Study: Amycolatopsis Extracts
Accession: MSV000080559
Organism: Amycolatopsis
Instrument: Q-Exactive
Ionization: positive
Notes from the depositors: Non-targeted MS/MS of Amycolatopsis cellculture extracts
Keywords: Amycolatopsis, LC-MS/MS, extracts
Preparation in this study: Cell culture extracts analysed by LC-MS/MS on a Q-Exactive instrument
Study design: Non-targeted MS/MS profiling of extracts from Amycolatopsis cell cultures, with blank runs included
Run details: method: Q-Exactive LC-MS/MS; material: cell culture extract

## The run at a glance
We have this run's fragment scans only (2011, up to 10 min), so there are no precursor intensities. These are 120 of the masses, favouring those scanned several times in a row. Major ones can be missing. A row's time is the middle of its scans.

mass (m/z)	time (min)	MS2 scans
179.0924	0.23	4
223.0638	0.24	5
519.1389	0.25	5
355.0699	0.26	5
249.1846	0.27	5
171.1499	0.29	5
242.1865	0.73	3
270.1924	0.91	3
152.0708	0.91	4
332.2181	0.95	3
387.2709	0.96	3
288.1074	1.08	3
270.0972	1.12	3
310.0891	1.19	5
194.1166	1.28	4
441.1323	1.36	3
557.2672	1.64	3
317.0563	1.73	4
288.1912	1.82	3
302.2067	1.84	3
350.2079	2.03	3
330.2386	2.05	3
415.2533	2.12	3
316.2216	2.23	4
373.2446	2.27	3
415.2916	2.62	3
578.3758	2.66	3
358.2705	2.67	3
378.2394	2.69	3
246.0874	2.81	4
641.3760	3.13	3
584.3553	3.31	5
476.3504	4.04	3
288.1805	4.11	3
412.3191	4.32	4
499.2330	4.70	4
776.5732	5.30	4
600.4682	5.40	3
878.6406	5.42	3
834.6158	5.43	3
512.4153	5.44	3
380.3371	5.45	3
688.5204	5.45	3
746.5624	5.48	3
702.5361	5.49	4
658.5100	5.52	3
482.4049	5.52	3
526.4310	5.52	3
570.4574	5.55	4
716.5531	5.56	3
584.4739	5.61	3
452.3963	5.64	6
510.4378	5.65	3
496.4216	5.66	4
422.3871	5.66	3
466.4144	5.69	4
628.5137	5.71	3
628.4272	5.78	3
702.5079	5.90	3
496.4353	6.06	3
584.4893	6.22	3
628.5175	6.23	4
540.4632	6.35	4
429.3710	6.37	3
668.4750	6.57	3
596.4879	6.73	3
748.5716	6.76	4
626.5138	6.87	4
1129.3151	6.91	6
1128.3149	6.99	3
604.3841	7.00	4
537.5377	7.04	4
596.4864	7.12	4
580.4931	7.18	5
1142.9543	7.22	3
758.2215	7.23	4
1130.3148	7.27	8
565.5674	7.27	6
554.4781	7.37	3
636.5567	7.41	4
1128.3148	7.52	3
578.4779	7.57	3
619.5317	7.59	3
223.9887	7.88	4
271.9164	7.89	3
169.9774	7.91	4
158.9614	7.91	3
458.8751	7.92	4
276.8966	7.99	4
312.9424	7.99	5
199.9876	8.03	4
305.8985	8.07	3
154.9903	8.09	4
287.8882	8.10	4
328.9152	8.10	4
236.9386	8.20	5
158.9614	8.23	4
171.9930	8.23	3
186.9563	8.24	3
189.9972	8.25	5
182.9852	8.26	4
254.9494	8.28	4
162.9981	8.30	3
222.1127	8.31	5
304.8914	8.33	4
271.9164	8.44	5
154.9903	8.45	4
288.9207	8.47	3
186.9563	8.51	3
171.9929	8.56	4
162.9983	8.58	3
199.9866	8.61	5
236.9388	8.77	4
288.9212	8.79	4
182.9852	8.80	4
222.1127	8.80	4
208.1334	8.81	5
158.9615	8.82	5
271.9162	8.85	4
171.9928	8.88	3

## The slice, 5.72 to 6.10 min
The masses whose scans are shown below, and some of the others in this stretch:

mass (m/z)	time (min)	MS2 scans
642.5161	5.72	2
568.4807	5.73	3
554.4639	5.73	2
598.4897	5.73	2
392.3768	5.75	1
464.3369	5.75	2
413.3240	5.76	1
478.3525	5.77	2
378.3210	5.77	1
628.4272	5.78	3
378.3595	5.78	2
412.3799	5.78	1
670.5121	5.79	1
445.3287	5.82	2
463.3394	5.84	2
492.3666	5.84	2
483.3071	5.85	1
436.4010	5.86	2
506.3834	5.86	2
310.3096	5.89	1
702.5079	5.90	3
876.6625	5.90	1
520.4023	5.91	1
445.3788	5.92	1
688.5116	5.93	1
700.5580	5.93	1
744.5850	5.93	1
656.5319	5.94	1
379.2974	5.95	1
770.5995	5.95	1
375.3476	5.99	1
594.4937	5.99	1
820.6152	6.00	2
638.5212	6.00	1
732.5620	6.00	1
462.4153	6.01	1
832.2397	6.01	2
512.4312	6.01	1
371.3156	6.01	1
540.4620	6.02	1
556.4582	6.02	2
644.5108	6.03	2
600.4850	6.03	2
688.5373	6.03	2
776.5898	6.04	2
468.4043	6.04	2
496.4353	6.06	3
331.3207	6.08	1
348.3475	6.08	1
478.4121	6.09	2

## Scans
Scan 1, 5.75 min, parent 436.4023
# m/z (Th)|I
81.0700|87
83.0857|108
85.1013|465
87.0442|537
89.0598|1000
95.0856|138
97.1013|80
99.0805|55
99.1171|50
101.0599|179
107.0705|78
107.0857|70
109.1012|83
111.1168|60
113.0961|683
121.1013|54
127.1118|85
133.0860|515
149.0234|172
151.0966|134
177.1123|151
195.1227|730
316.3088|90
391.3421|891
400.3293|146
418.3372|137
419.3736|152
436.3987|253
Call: C24H54NO5+; most likely C24H50O5 as [M+NH4]+. No structure assigned. This scan alone may not settle the call. Confidence 0.72.
Fragment ions: 436.3987 C24H54NO5+ (precursor); 419.3736 C24H51O5+; 391.3421 C22H47O5+; 195.1227 C8H19O5+; 151.0966 C6H15O4+; 127.1118 C8H15O+; 121.1013 C9H13+; 113.0961 C7H13O+; 111.1168 C8H15+; 109.1012 C8H13+; 107.0857 C8H11+; 107.0705 C4H11O3+; 101.0599 C5H9O2+; 99.1171 C7H15+; 99.0805 C6H11O+; 97.1013 C7H13+; 95.0856 C7H11+; 87.0442 C4H7O2+; 85.1013 C6H13+; 83.0857 C6H11+; 81.0700 C6H9+
Structure candidates for C24H50O5 [M+NH4]+, most likely first: 2-[2-[2-(2-hexadecoxyethoxy)ethoxy]ethoxy]ethanol, CCCCCCCCCCCCCCCCOCCOCCOCCOCCO (36%); not listed (64%)

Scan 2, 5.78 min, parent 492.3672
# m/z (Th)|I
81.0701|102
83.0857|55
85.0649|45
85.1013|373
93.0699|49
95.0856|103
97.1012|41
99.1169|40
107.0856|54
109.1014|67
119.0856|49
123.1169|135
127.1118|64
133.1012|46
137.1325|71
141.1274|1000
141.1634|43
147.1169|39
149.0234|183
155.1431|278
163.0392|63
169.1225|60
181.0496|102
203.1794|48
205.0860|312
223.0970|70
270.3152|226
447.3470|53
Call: Tentative formulas, best first: C29H50NO5+ 0.73. Under C29H50NO5+: fragment formulas: 447.3470 C28H47O4+, 270.3152 C18H40N+, 223.0970 C12H15O4+, 205.0860 C12H13O3+, 203.1794 C15H23+, 181.0496 C9H9O4+, 169.1225 C10H17O2+, 163.0392 C9H7O3+, 155.1431 C10H19O+, 149.0234 C8H5O3+, 141.1634 C10H21+, 141.1274 C9H17O+, 137.1325 C10H17+, 133.1012 C10H13+, 127.1118 C8H15O+, 123.1169 C9H15+, 119.0856 C9H11+, 109.1014 C8H13+, 107.0856 C8H11+, 97.1012 C7H13+, 95.0856 C7H11+, 93.0699 C7H9+, 85.1013 C6H13+, 85.0649 C5H9O+, 83.0857 C6H11+, 81.0701 C6H9+.

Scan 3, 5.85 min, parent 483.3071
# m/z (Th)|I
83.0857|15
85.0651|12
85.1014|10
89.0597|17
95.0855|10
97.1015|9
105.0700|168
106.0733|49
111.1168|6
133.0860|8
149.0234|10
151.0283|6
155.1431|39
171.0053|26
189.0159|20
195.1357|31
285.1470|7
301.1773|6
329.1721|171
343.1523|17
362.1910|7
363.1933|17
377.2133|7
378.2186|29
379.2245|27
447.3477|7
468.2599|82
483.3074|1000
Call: Composition C28H44NaO5+; not identified further. Another ion of the same compound would help confirm this. Confidence 0.92.
Fragment ions: 483.3074 C28H44NaO5+ (precursor); 379.2245 C23H32NaO3+; 343.1523 C18H24NaO5+; 329.1721 C18H26NaO4+; 285.1470 C16H22NaO3+; 195.1357 C10H20NaO2+; 189.0159 C8H6NaO4+; 155.1431 C10H19O+; 149.0234 C8H5O3+; 105.0700 C8H9+; 97.1015 C7H13+; 95.0855 C7H11+; 85.1014 C6H13+; 85.0651 C5H9O+; 83.0857 C6H11+

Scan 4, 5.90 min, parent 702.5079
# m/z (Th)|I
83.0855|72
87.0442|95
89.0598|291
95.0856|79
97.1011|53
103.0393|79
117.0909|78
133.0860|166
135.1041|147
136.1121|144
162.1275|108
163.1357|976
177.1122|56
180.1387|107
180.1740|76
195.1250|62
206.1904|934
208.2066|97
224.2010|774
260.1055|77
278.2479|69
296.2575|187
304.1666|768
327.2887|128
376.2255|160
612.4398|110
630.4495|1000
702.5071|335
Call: Tentative formulas, best first: C38H73NO8P+ 0.78. If right, neutral C38H72NO8P, [M+H]+. Under C38H73NO8P+: fragments: 630.4495 C34H65NO7P+, 612.4398 C34H63NO6P+, 327.2887 C20H39O3+, 304.1666 C14H27NO4P+, 296.2575 C18H34NO2+, 278.2479 C18H32NO+, 260.1055 C11H19NO4P+, 224.2010 C14H26NO+, 208.2066 C14H26N+, 206.1904 C14H24N+, 180.1740 C12H22N+, 180.1387 C11H18NO+, 162.1275 C11H16N+, 136.1121 C9H14N+, 117.0909 C6H13O2+, 103.0393 C4H7O3+, 97.1011 C7H13+, 95.0856 C7H11+, 87.0442 C4H7O2+, 83.0855 C6H11+.

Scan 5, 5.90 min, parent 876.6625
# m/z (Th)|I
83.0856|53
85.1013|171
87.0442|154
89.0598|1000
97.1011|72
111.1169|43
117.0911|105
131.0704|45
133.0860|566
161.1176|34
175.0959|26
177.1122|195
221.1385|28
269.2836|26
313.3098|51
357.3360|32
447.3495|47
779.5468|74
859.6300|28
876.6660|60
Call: C44H94NO15+; most likely C44H90O15 as [M+NH4]+. No structure assigned. Confidence 0.96. Class: Organooxygen compounds.
Fragment ions: 876.6660 C44H94NO15+ (precursor); 313.3098 C20H41O2+; 177.1122 C8H17O4+; 133.0860 C6H13O3+; 131.0704 C6H11O3+; 117.0911 C6H13O2+; 111.1169 C8H15+; 97.1011 C7H13+; 89.0598 C4H9O2+; 87.0442 C4H7O2+; 85.1013 C6H13+; 83.0856 C6H11+
Structure candidates for C44H90O15 [M+NH4]+, most likely first: CCCCCCCCCCCCCCCCOCCOCCOCCOCCOCCOCCOCCOCCOCCOCCOCCOCCOCCOCCO (43%); not listed (57%)

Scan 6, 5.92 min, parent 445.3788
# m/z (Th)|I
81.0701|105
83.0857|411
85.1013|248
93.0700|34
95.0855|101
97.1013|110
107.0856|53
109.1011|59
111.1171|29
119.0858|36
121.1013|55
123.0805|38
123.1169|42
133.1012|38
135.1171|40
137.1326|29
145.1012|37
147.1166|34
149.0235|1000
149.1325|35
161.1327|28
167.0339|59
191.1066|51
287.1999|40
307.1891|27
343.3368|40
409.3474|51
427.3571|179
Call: By mass alone: 121.1013 C9H13+, 109.1011 C8H13+, 107.0856 C8H11+, 97.1013 C7H13+, 95.0855 C7H11+, 85.1013 C6H13+, 83.0857 C6H11+, 81.0701 C6H9+.

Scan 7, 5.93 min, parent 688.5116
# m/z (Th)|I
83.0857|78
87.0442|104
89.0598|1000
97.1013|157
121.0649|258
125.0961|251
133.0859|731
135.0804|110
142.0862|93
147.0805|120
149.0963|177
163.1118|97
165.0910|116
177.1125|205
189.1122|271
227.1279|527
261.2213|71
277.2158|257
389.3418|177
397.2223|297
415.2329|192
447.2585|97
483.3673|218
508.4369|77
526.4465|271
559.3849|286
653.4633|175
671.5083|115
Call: By mass alone: 149.0963 C10H13O+, 125.0961 C8H13O+, 121.0649 C8H9O+, 97.1013 C7H13+, 89.0598 C4H9O2+, 87.0442 C4H7O2+, 83.0857 C6H11+. Often a marker: 89.0598 (polyethylene glycol unit); isomers are possible.

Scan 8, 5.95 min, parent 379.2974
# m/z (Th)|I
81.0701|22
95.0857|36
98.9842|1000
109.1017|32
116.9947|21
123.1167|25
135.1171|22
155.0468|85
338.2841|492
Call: C20H44O4P+; most likely C20H43O4P as [M+H]+. No structure assigned. Confidence 0.99. Class: Organic phosphoric acids and derivatives.
Fragment ions: 155.0468 C4H12O4P+; 98.9842 H4O4P+
Structure candidates for C20H43O4P [M+H]+, most likely first: butyl bis(2-ethylhexyl) phosphate, CCCCOP(=O)(OCC(CC)CCCC)OCC(CC)CCCC (5%); butyl dioctyl phosphate, CCCCCCCCOP(=O)(OCCCC)OCCCCCCCC (4%); butyl bis(6-methylheptyl) phosphate, CCCCOP(=O)(OCCCCCC(C)C)OCCCCCC(C)C (3%); not listed (88%)

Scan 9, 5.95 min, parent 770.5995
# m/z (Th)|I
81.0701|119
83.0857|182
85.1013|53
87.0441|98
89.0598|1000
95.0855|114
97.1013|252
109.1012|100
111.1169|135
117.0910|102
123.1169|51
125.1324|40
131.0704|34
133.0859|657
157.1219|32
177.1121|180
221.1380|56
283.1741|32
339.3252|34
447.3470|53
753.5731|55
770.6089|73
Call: C40H84NO12+; most likely C40H80O12 as [M+NH4]+. No structure assigned. Confidence 0.98. Class: Organooxygen compounds.
Fragment ions: 753.5731 C40H81O12+; 221.1380 C10H21O5+; 177.1121 C8H17O4+; 133.0859 C6H13O3+; 125.1324 C9H17+; 123.1169 C9H15+; 117.0910 C6H13O2+; 111.1169 C8H15+; 109.1012 C8H13+; 97.1013 C7H13+; 95.0855 C7H11+; 89.0598 C4H9O2+; 87.0441 C4H7O2+; 85.1013 C6H13+; 83.0857 C6H11+; 81.0701 C6H9+
Structure candidates for C40H80O12 [M+NH4]+, most likely first: CCCCCCCCC=CCCCCCCCCOCCOCCOCCOCCOCCOCCOCCOCCOCCOCCOCCO (in silico) (20%); not listed (80%)

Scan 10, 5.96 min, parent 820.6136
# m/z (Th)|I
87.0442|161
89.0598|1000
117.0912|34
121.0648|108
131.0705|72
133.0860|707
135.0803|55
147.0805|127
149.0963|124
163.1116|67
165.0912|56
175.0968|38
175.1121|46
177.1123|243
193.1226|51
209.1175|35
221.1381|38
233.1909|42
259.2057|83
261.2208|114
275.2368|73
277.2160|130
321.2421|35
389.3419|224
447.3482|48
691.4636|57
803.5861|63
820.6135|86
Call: C44H86NO12+; most likely C44H82O12 as [M+NH4]+. No structure assigned. Confidence 0.78.
Fragment ions: 820.6135 C44H86NO12+ (precursor); 803.5861 C44H83O12+; 691.4636 C36H67O12+; 447.3482 C28H47O4+; 389.3419 C26H45O2+; 277.2160 C18H29O2+; 275.2368 C19H31O+; 261.2208 C18H29O+; 259.2057 C18H27O+; 233.1909 C16H25O+; 193.1226 C12H17O2+; 175.1121 C12H15O+; 165.0912 C10H13O2+; 163.1116 C11H15O+; 149.0963 C10H13O+; 147.0805 C10H11O+; 135.0803 C9H11O+; 131.0705 C6H11O3+; 121.0648 C8H9O+; 87.0442 C4H7O2+
Structure candidates for C44H82O12 [M+NH4]+, most likely first: CC(C)(C)CC(C)(C)c1ccc(OCCOCCOCCOCCOCCOCCOCCOCCOCCOCCOCCO)c(C(C)(C)CC(C)(C)C)c1 (in silico) (10%); not listed (90%)

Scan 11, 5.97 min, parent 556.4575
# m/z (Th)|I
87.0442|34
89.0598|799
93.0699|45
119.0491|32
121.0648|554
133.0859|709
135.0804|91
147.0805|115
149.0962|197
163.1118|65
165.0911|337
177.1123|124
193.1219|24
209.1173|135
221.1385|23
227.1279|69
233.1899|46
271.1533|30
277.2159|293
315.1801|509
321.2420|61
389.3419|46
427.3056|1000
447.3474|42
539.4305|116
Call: C32H62NO6+; most likely C32H58O6 as [M+NH4]+. No structure assigned. Confidence 0.95. Class: Benzene and substituted derivatives.
Fragment ions: 539.4305 C32H59O6+; 427.3056 C24H43O6+; 315.1801 C16H27O6+; 277.2159 C18H29O2+; 233.1899 C16H25O+; 227.1279 C12H19O4+; 209.1173 C12H17O3+; 165.0911 C10H13O2+; 163.1118 C11H15O+; 149.0962 C10H13O+; 147.0805 C10H11O+; 135.0804 C9H11O+; 121.0648 C8H9O+; 93.0699 C7H9+
Structure candidates for C32H58O6 [M+NH4]+, most likely first: CCCCCCCCOCCOCCOCCOCCOCCOc1ccc(C(C)(C)CC(C)(C)C)cc1 (in silico) (13%); CCCCC(CC)COCCOCCOCCOCCOCCOc1ccc(C(C)(C)CC(C)(C)C)cc1 (in silico) (6%); not listed (81%)

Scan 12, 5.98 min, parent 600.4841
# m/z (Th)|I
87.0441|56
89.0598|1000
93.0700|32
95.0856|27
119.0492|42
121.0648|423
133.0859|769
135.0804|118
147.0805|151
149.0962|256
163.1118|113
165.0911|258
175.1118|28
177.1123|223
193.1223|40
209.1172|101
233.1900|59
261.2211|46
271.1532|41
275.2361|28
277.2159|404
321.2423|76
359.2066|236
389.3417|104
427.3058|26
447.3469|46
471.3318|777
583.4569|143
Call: C34H66NO7+; most likely C34H62O7 as [M+NH4]+. No structure assigned. Confidence 0.99.
Fragment ions: 583.4569 C34H63O7+; 471.3318 C26H47O7+; 359.2066 C18H31O7+; 321.2423 C20H33O3+; 277.2159 C18H29O2+; 271.1532 C14H23O5+; 261.2211 C18H29O+; 233.1900 C16H25O+; 209.1172 C12H17O3+; 193.1223 C12H17O2+; 165.0911 C10H13O2+; 163.1118 C11H15O+; 149.0962 C10H13O+; 147.0805 C10H11O+; 135.0804 C9H11O+; 121.0648 C8H9O+; 119.0492 C8H7O+; 87.0441 C4H7O2+
Structure candidates for C34H62O7 [M+NH4]+, most likely first: CC(C)(C)CC(C)(C)c1ccc(OCCOCCOCCOCCOCCOCCO)c(C(C)(C)CC(C)(C)C)c1 (in silico) (6%); CCCCCCCCOCCOCCOCCOCCOCCOCCOc1ccc(C(C)(C)CC(C)(C)C)cc1 (in silico) (5%); not listed (89%)

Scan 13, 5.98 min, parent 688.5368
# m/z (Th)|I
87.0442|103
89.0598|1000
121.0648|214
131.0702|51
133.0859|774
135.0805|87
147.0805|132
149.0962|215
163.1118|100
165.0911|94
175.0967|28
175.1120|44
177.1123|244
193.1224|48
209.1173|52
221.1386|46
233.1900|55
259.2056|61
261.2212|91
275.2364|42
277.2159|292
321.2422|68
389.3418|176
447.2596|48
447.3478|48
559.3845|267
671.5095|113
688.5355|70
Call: Composition C38H74NO9+; not identified further. Confidence 0.94.
Fragment ions: 688.5355 C38H74NO9+ (precursor); 671.5095 C38H71O9+; 559.3845 C30H55O9+; 447.2596 C22H39O9+; 321.2422 C20H33O3+; 277.2159 C18H29O2+; 275.2364 C19H31O+; 261.2212 C18H29O+; 259.2056 C18H27O+; 233.1900 C16H25O+; 209.1173 C12H17O3+; 193.1224 C12H17O2+; 175.1120 C12H15O+; 165.0911 C10H13O2+; 163.1118 C11H15O+; 149.0962 C10H13O+; 147.0805 C10H11O+; 135.0805 C9H11O+; 131.0702 C6H11O3+; 121.0648 C8H9O+; 87.0442 C4H7O2+

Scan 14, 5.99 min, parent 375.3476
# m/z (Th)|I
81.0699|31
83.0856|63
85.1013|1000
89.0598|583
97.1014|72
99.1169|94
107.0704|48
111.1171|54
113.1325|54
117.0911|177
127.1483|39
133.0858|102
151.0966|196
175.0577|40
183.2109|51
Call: Level 3: related to the [M+H]+ ion of Triethylene Glycol Monododecyl Ether, CCCCCCCCCCCCOCCOCCOCCO, with +C4H8 (+56.0626 Da). So [M+H]+ of C22H46O4. The formula is firmer than the structure.
Fragment ions: 151.0966 C6H15O4+; 127.1483 C9H19+; 113.1325 C8H17+; 107.0704 C4H11O3+; 99.1169 C7H15+; 97.1014 C7H13+; 85.1013 C6H13+

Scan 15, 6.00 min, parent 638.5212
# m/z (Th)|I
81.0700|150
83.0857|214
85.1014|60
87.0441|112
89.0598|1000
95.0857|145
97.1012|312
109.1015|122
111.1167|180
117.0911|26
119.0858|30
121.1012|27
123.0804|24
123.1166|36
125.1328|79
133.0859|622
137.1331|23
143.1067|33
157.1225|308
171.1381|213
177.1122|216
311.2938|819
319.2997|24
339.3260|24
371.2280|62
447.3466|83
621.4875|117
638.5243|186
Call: C34H72NO9+; most likely C34H68O9 as [M+NH4]+. No structure assigned. Confidence 0.93.
Fragment ions: 638.5243 C34H72NO9+ (precursor); 371.2280 C16H35O9+; 311.2938 C20H39O2+; 171.1381 C10H19O2+; 157.1225 C9H17O2+; 125.1328 C9H17+; 111.1167 C8H15+; 109.1015 C8H13+; 97.1012 C7H13+; 95.0857 C7H11+; 87.0441 C4H7O2+; 85.1014 C6H13+; 83.0857 C6H11+; 81.0700 C6H9+
Structure candidates for C34H68O9 [M+NH4]+, most likely first: CCCCCCCCC=CCCCCCCCCOCCOCCOCCOCCOCCOCCOCCOCCO (53%); CCCCCCCCC=CCCCCCCCCC(O)COCCOCCOCCOCCOCCOCCOCCO (6%); not listed (41%)

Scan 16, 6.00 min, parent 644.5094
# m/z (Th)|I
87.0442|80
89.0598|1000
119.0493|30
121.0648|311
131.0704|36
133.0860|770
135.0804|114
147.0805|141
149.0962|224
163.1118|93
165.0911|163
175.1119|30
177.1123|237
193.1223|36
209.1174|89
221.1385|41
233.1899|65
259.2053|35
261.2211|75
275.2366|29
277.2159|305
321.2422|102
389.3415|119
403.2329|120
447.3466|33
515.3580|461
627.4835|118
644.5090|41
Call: C36H70NO8+; most likely C36H66O8 as [M+NH4]+. No structure assigned. Confidence 0.99.
Fragment ions: 644.5090 C36H70NO8+ (precursor); 627.4835 C36H67O8+; 515.3580 C28H51O8+; 403.2329 C20H35O8+; 321.2422 C20H33O3+; 277.2159 C18H29O2+; 261.2211 C18H29O+; 233.1899 C16H25O+; 209.1174 C12H17O3+; 165.0911 C10H13O2+; 163.1118 C11H15O+; 149.0962 C10H13O+; 147.0805 C10H11O+; 135.0804 C9H11O+; 121.0648 C8H9O+; 87.0442 C4H7O2+
Structure candidates for C36H66O8 [M+NH4]+, most likely first: CC(C)(C)CC(C)(C)c1ccc(OCCOCCOCCOCCOCCOCCOCCO)c(C(C)(C)CC(C)(C)C)c1 (in silico) (8%); CCCCCCCCOCCOCCOCCOCCOCCOCCOCCOc1ccc(CCCCCCCC)cc1 (4%); CCCCCCCCOCCOCCOCCOCCOCCOCCOCCOc1ccc(C(C)(C)CC(C)(C)C)cc1 (in silico) (3%); not listed (85%)

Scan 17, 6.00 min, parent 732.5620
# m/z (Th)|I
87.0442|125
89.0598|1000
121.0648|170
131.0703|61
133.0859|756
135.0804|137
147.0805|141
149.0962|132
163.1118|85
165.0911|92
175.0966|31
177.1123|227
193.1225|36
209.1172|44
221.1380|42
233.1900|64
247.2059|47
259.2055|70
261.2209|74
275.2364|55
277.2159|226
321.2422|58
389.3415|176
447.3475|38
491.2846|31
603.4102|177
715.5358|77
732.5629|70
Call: Composition C40H78NO10+; not identified further. Confidence 0.97.
Fragment ions: 732.5629 C40H78NO10+ (precursor); 715.5358 C40H75O10+; 603.4102 C32H59O10+; 389.3415 C26H45O2+; 321.2422 C20H33O3+; 277.2159 C18H29O2+; 275.2364 C19H31O+; 261.2209 C18H29O+; 259.2055 C18H27O+; 247.2059 C17H27O+; 233.1900 C16H25O+; 209.1172 C12H17O3+; 165.0911 C10H13O2+; 163.1118 C11H15O+; 149.0962 C10H13O+; 147.0805 C10H11O+; 135.0804 C9H11O+; 131.0703 C6H11O3+; 121.0648 C8H9O+; 87.0442 C4H7O2+

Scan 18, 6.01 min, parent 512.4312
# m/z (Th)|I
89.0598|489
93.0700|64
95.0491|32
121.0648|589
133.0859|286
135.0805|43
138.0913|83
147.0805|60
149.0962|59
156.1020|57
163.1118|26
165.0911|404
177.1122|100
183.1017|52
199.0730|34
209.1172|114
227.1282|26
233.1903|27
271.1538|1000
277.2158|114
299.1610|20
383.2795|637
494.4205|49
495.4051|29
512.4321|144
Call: C30H58NO5+; most likely C30H54O5 as [M+NH4]+. No structure assigned. Confidence 0.98.
Fragment ions: 512.4321 C30H58NO5+ (precursor); 494.4205 C30H56NO4+; 383.2795 C22H39O5+; 277.2158 C18H29O2+; 271.1538 C14H23O5+; 209.1172 C12H17O3+; 183.1017 C10H15O3+; 165.0911 C10H13O2+; 156.1020 C8H14NO2+; 149.0962 C10H13O+; 147.0805 C10H11O+; 135.0805 C9H11O+; 121.0648 C8H9O+; 93.0700 C7H9+

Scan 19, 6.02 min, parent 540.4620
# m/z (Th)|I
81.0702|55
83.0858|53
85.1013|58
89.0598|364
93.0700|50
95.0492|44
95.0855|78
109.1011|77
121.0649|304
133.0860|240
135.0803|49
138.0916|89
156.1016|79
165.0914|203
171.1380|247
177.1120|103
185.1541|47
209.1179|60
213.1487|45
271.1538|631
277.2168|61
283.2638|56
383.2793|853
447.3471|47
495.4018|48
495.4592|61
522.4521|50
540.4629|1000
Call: C32H62NO5+; most likely C32H58O5 as [M+NH4]+. No structure assigned. Confidence 0.92.
Fragment ions: 540.4629 C32H62NO5+ (precursor); 522.4521 C32H60NO4+; 383.2793 C22H39O5+; 283.2638 C18H35O2+; 277.2168 C18H29O2+; 271.1538 C14H23O5+; 213.1487 C12H21O3+; 209.1179 C12H17O3+; 185.1541 C11H21O2+; 171.1380 C10H19O2+; 165.0914 C10H13O2+; 156.1016 C8H14NO2+; 135.0803 C9H11O+; 121.0649 C8H9O+; 109.1011 C8H13+; 95.0855 C7H11+; 95.0492 C6H7O+; 93.0700 C7H9+; 85.1013 C6H13+; 83.0858 C6H11+; 81.0702 C6H9+

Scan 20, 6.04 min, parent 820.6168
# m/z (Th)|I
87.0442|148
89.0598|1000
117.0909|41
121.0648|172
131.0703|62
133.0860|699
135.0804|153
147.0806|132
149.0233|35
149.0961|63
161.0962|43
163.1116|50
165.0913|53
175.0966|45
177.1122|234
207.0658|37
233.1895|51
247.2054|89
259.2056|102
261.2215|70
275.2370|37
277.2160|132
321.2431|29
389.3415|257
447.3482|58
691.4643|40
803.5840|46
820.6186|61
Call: C44H86NO12+; most likely C44H82O12 as [M+NH4]+. No structure assigned. Confidence 0.77.
Fragment ions: 820.6186 C44H86NO12+ (precursor); 691.4643 C36H67O12+; 447.3482 C28H47O4+; 389.3415 C26H45O2+; 277.2160 C18H29O2+; 261.2215 C18H29O+; 259.2056 C18H27O+; 247.2054 C17H27O+; 233.1895 C16H25O+; 175.0966 C8H15O4+; 165.0913 C10H13O2+; 163.1116 C11H15O+; 161.0962 C11H13O+; 149.0961 C10H13O+; 147.0806 C10H11O+; 135.0804 C9H11O+; 131.0703 C6H11O3+; 121.0648 C8H9O+; 117.0909 C6H13O2+; 87.0442 C4H7O2+
Structure candidates for C44H82O12 [M+NH4]+, most likely first: CC(C)(C)CC(C)(C)c1ccc(OCCOCCOCCOCCOCCOCCOCCOCCOCCOCCOCCO)c(C(C)(C)CC(C)(C)C)c1 (in silico) (10%); not listed (90%)

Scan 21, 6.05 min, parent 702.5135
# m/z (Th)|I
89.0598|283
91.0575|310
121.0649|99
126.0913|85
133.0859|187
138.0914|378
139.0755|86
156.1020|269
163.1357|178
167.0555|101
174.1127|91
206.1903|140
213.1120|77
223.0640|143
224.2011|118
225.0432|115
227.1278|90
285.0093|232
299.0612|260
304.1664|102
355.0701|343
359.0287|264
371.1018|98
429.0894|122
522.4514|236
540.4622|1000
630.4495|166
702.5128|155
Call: Tentative composition C38H72NO10+. This scan alone may not settle the call. Confidence 0.74.
Fragment ions: 702.5128 C38H72NO10+ (precursor); 630.4495 C38H62O7+•; 540.4622 C32H62NO5+; 522.4514 C32H60NO4+; 304.1664 C18H24O4+•; 227.1278 C12H19O4+; 225.0432 C13H7NO3+•; 224.2011 C14H26NO+; 223.0640 C14H9NO2+•; 213.1120 C11H17O4+; 206.1903 C14H24N+; 174.1127 C8H16NO3+; 167.0555 C5H11O6+; 163.1357 C11H17N+•; 156.1020 C8H14NO2+; 139.0755 C8H11O2+; 138.0914 C8H12NO+; 126.0913 C7H12NO+; 121.0649 C8H9O+

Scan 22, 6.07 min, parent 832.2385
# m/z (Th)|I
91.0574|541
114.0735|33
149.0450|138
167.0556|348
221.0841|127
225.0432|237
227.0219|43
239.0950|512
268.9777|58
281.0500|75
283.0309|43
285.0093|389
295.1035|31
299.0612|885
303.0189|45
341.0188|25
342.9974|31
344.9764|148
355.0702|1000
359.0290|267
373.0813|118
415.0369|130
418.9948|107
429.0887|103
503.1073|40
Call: Reads as siloxane background ion. Confidence 0.95.

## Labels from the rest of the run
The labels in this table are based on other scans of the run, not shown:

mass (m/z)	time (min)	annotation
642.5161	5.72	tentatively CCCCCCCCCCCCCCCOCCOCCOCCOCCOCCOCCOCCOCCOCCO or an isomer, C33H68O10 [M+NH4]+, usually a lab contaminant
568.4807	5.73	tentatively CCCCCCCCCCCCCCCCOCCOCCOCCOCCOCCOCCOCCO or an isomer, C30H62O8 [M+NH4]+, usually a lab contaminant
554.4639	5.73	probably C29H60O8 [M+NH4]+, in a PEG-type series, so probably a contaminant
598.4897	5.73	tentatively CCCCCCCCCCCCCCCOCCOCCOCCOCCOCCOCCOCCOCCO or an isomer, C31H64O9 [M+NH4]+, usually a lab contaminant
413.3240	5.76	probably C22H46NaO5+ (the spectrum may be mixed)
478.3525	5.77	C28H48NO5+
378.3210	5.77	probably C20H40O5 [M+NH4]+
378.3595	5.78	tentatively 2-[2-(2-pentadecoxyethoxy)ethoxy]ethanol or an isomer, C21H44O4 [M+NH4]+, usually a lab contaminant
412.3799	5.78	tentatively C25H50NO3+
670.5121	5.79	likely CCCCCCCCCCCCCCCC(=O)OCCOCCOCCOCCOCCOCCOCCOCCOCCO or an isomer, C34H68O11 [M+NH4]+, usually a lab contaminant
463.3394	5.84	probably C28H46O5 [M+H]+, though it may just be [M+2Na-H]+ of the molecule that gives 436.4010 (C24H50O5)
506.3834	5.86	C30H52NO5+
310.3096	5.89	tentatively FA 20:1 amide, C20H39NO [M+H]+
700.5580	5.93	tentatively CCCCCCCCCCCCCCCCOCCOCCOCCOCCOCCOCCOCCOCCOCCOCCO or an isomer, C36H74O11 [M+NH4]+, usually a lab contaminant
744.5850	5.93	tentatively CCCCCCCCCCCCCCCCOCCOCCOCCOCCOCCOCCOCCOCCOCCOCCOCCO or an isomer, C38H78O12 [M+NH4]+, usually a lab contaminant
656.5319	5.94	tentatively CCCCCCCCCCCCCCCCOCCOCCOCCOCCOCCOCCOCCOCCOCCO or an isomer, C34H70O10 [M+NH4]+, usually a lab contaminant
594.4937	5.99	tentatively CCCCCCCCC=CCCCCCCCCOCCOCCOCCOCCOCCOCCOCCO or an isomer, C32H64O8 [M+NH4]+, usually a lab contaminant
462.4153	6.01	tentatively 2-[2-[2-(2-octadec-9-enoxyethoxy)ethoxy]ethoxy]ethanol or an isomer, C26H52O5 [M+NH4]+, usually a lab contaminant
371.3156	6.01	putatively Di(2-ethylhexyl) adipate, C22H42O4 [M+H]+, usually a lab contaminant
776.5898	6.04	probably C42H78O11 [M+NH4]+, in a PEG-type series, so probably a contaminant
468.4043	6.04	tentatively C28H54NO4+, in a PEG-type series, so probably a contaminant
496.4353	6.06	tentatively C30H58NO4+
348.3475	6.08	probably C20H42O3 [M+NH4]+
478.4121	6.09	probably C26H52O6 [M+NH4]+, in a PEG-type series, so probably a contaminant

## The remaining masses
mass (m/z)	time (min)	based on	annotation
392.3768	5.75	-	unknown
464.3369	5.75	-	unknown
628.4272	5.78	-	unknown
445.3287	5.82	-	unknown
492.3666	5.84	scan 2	unknown
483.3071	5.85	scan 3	probably C28H44NaO5+
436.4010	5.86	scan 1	probably C24H50O5 [M+NH4]+
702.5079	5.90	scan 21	tentatively C38H72NO10+
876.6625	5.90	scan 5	probably C44H90O15 [M+NH4]+
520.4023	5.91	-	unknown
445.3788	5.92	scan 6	unknown
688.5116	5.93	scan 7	unknown
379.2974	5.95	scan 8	probably C20H43O4P [M+H]+
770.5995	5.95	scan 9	probably C40H80O12 [M+NH4]+
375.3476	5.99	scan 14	probably C22H46O4 [M+H]+
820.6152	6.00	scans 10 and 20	probably C44H82O12 [M+NH4]+, in a PEG-type series, so probably a contaminant
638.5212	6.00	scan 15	probably C34H68O9 [M+NH4]+
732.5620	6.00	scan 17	C40H78NO10+, in a PEG-type series, so probably a contaminant
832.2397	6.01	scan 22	probably a siloxane background ion
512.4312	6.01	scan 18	probably C30H54O5 [M+NH4]+, in a PEG-type series, so probably a contaminant
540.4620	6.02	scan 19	probably C32H58O5 [M+NH4]+
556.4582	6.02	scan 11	probably C32H58O6 [M+NH4]+, in a PEG-type series, so probably a contaminant
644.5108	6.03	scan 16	probably C36H66O8 [M+NH4]+, in a PEG-type series, so probably a contaminant
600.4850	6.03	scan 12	probably C34H62O7 [M+NH4]+, in a PEG-type series, so probably a contaminant
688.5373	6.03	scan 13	C38H74NO9+, in a PEG-type series, so probably a contaminant
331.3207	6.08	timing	probably [M+H]+ of the molecule that gives 348.3475 (C20H42O3)

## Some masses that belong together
- At 6.08 min, 2 masses probably come from one molecule, C20H42O3: 348.3475 [M+NH4]+ and 331.3207 [M+H]+.